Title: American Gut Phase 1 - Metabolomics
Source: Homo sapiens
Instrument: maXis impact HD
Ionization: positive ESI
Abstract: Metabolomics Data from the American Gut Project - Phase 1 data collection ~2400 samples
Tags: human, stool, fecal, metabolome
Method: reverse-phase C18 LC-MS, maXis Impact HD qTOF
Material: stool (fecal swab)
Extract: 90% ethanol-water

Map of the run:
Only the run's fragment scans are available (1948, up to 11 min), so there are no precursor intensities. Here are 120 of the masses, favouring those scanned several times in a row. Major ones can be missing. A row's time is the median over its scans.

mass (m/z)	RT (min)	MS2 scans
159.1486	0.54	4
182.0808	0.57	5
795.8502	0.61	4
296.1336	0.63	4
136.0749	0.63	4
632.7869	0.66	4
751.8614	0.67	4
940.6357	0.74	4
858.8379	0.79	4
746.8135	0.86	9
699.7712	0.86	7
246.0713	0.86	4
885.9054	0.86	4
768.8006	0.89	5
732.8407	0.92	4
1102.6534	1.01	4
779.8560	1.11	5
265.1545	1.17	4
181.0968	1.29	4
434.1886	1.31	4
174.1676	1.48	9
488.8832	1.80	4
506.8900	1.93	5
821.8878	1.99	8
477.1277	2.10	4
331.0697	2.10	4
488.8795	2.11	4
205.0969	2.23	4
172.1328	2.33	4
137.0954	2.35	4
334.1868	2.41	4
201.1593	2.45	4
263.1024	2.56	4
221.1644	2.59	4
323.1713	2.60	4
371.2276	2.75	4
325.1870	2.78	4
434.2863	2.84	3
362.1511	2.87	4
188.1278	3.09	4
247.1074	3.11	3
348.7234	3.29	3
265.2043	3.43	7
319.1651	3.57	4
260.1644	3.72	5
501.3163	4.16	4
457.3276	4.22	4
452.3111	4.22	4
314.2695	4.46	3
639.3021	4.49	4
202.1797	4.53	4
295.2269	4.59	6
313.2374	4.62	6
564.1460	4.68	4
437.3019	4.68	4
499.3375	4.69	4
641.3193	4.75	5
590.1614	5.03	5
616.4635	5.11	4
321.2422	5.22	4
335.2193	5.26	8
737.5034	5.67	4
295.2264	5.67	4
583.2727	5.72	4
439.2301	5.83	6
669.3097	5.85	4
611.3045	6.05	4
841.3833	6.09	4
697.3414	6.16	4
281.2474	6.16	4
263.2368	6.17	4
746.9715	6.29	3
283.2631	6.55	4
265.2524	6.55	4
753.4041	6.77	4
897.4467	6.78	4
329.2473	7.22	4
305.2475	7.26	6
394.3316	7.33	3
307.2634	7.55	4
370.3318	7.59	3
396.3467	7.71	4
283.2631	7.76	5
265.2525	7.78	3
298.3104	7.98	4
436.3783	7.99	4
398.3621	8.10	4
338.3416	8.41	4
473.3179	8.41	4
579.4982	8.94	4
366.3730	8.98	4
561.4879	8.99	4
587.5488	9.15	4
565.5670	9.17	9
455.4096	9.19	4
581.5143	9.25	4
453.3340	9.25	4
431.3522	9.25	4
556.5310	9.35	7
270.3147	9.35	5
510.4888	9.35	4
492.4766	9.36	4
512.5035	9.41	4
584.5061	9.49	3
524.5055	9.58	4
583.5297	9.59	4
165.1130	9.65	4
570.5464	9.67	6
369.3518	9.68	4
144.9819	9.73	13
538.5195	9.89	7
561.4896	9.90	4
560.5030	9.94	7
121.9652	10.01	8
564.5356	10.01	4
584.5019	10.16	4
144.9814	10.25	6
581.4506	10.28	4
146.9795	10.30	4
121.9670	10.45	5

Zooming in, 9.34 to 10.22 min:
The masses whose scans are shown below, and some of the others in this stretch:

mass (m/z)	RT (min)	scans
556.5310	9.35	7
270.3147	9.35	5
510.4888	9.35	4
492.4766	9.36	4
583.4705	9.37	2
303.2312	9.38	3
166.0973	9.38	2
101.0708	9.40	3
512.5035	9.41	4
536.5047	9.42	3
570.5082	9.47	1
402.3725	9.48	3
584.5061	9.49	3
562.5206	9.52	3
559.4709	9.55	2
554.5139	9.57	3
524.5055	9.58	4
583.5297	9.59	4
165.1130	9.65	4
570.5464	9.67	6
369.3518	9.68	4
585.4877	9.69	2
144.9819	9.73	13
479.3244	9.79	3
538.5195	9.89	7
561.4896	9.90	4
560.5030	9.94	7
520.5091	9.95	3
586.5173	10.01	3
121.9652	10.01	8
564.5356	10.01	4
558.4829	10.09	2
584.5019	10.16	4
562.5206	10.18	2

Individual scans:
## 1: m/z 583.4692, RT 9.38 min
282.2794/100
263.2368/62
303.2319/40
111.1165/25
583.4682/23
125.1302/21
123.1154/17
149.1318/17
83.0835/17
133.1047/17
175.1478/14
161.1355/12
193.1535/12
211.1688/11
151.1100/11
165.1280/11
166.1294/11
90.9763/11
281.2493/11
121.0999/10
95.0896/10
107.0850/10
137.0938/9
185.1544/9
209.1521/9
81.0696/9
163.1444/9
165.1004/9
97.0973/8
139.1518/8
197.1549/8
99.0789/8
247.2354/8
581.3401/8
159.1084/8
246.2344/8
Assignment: Ion formula probably C38H63O4+. This scan alone may not settle the call.

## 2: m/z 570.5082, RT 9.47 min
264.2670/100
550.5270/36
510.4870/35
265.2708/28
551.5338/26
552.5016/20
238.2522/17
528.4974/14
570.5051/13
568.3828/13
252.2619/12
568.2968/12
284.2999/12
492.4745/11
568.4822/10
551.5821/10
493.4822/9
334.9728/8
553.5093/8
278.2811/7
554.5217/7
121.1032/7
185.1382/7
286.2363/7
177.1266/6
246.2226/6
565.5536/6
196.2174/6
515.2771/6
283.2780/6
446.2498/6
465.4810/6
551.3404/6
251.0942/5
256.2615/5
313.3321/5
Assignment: The ion is C34H68NO5+. Estimated probability 0.93.
Annotated peaks: 177.1266 C12H17O+; 238.2522 C16H32N+; 256.2615 C16H34NO+; 264.2670 C18H34N+; 286.2363 C16H32NO3+; 492.4745 C32H62NO2+ (C2H6O3 lost); 510.4870 C32H64NO3+ (C2H4O2 lost); 528.4974 C32H66NO4+ (C2H2O lost); 570.5051 C34H68NO5+ (precursor)

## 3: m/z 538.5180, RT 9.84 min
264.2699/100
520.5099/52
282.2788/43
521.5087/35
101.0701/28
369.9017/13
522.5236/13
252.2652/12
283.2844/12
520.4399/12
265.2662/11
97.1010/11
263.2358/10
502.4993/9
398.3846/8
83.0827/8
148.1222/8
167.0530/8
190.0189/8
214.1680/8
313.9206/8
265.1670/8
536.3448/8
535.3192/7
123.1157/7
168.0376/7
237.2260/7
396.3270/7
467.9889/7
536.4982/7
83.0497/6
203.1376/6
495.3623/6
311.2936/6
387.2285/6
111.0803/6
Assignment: Fragments are those of a ceramide. Mass fits Cer 18:1;O2/16:0, C34H67NO3, as [M+H]+.
Annotated peaks: 83.0497 C5H7O+; 97.1010 C7H13+; 111.0803 C7H11O+; 123.1157 C9H15+; 263.2358 C18H31O+; 282.2788 C18H36NO+; 311.2936 C20H39O2+

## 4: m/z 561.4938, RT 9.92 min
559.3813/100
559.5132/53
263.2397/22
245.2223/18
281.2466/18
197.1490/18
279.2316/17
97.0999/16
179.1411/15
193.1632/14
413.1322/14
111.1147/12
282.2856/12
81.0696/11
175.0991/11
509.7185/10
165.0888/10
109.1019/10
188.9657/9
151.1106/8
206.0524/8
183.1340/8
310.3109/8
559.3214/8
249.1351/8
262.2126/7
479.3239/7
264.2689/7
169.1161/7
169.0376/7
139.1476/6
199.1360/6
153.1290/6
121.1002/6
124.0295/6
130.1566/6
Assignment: Ion formula probably C33H66N2NaO3+. Another ion of the same compound would help confirm this.

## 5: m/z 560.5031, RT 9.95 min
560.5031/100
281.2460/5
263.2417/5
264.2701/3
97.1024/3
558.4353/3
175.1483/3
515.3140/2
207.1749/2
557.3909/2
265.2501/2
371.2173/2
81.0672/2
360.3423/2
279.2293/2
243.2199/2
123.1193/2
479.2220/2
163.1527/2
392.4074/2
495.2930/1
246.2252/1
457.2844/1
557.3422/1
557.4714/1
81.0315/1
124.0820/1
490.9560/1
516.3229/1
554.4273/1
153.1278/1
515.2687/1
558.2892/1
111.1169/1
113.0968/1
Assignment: Appears at about the same time as scan 3, and the two masses fit one molecule, C34H67NO3, as [M+H]+ there and [M+Na]+ here. So this ion is probably C34H67NNaO3+.

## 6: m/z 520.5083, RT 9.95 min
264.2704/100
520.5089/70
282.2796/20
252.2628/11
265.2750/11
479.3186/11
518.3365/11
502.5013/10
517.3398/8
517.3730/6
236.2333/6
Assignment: Comes out with scan 3, and together they fit one molecule, C34H67NO3, as [M+H]+ there and [M+H-H2O]+ here. The ion is then C34H66NO2+.

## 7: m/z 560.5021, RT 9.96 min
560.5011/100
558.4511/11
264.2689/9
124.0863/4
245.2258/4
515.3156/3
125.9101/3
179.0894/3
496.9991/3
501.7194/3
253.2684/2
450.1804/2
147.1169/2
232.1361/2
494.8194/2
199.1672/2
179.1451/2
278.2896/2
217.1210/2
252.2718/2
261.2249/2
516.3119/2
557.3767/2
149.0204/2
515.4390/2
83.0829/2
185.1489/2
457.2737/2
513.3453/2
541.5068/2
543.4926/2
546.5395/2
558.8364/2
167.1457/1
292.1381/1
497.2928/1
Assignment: Appears at about the same time as scan 3, and together they fit one molecule, C34H67NO3, as [M+H]+ there and [M+Na]+ here. Going by this scan only: Ion formula probably C36H66NO3+. This scan alone may not settle the call.

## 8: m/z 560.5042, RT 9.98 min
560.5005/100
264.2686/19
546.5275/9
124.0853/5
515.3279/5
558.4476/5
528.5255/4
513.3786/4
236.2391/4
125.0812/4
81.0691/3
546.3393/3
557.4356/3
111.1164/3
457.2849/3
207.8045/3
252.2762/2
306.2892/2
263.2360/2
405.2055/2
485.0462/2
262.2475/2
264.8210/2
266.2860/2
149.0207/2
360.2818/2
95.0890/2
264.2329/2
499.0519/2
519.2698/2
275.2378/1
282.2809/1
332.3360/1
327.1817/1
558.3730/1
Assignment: Comes out with scan 3, and the two masses fit one molecule, C34H67NO3, as [M+H]+ there and [M+Na]+ here. That would make the ion C34H67NNaO3+.

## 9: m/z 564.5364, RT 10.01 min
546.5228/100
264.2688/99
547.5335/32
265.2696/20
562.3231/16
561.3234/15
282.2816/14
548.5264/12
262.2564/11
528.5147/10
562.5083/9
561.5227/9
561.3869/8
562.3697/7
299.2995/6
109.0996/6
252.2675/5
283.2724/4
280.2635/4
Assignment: Ion C36H70NO3+, likely [M+H]+ of C36H69NO3; structure open. This scan alone may not settle the call. Estimated probability 0.93.
Annotated peaks: 252.2675 C17H34N+; 264.2688 C18H34N+; 280.2635 C18H34NO+; 528.5147 C36H66NO+ (2 H2O lost); 546.5228 C36H68NO2+ (H2O lost)

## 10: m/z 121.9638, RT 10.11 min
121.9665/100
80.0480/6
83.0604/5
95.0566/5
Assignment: Likely inorganic or metal-containing ion. This scan alone may not settle the call. Estimated probability 0.54.

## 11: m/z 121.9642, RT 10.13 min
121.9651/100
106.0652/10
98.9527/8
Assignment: Likely inorganic or metal-containing ion. This scan alone may not settle the call. Estimated probability 0.74.

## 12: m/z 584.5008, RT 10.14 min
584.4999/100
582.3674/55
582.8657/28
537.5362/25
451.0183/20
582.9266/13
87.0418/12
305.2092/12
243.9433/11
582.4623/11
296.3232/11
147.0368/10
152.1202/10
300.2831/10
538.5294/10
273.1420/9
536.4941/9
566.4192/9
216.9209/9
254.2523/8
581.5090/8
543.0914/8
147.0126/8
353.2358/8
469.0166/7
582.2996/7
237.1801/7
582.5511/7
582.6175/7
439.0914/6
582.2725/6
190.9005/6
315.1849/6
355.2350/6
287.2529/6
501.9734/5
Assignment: Ion formula probably C36H67NNaO3+. Another ion of the same compound would help confirm this. Some main peaks are unassigned, so the spectrum may be mixed.

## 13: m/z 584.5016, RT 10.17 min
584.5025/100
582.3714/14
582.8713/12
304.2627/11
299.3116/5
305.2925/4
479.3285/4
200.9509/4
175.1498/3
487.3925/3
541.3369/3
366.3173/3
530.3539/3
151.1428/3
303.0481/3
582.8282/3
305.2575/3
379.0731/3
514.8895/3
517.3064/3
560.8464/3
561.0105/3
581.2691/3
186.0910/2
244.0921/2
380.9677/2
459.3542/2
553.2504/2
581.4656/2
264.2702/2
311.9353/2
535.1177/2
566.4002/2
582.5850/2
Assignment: Ion formula probably C36H67NNaO3+. Another ion of the same compound would help confirm this.

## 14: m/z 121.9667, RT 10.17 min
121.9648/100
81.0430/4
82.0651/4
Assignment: Likely inorganic or metal-containing ion. This scan alone may not settle the call. Estimated probability 0.72.

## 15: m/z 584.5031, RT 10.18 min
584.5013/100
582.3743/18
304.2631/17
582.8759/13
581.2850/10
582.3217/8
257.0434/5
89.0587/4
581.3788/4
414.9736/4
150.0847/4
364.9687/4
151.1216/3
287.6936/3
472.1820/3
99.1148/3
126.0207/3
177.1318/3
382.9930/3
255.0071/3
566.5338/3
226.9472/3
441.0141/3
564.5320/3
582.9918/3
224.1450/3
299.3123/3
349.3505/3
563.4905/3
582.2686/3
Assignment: By mass alone: 151.1216 C9H15N2+, 89.0587 C4H9O2+. Possible markers: 89.0587 (polyethylene glycol unit).

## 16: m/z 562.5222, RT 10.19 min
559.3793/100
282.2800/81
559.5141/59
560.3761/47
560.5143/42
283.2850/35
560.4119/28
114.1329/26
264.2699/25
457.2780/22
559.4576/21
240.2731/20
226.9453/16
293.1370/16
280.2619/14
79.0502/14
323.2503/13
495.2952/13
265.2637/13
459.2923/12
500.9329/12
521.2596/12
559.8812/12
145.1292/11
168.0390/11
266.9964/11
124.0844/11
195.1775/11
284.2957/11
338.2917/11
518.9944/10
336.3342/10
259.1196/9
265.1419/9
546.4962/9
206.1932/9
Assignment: Ion formula probably C36H68NO3+. This scan alone may not settle the call.

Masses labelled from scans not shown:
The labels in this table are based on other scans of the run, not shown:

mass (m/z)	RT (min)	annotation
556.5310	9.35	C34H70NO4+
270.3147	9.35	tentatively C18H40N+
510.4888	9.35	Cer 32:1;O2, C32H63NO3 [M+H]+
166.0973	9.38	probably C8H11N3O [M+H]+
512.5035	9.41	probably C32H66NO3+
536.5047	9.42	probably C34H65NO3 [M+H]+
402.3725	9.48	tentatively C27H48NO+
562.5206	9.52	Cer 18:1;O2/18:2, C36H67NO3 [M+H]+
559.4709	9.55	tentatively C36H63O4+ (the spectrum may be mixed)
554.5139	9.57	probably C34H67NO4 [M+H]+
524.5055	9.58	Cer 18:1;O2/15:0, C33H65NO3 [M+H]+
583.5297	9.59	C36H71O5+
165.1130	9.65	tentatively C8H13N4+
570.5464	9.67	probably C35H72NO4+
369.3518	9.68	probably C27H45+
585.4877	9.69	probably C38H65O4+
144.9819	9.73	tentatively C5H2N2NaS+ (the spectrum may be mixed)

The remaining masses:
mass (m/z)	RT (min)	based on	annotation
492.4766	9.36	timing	probably [M+H-H2O]+ of the molecule that gives 510.4888 (Cer 32:1;O2)
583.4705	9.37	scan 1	tentatively C38H63O4+
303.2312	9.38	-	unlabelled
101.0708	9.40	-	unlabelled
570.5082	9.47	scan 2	C34H68NO5+
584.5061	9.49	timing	probably [M+Na]+ of the molecule that gives 562.5206 (Cer 18:1;O2/18:2)
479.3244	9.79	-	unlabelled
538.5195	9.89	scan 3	Cer 18:1;O2/16:0, C34H67NO3 [M+H]+
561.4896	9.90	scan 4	tentatively C33H66N2NaO3+
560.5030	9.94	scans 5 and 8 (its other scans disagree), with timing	probably [M+Na]+ of the molecule that gives 538.5195 (Cer 18:1;O2/16:0)
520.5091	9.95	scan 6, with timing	probably [M+H-H2O]+ of the molecule that gives 538.5195 (Cer 18:1;O2/16:0)
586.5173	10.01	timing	probably [M+Na]+ of the molecule that gives 564.5356 (C36H69NO3)
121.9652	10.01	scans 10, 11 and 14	probably an inorganic or metal-containing ion
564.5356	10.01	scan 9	probably C36H69NO3 [M+H]+
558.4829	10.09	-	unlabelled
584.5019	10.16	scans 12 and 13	tentatively C36H67NNaO3+ (the spectrum may be mixed)
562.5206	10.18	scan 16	tentatively C36H68NO3+

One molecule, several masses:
- At 9.35 min, 2 masses probably come from one molecule, Cer 32:1;O2 (C32H63NO3): 510.4888 [M+H]+ and 492.4766 [M+H-H2O]+.
- At 9.52 min, 2 masses probably come from one molecule, Cer 18:1;O2/18:2 (C36H67NO3): 562.5206 [M+H]+ and 584.5061 [M+Na]+.
- At 9.89 min, 3 masses probably come from one molecule, Cer 18:1;O2/16:0 (C34H67NO3): 538.5195 [M+H]+, 560.5030 [M+Na]+ and 520.5091 [M+H-H2O]+.
- At 10.01 min, 2 masses probably come from one molecule, C36H69NO3: 564.5356 [M+H]+ and 586.5173 [M+Na]+.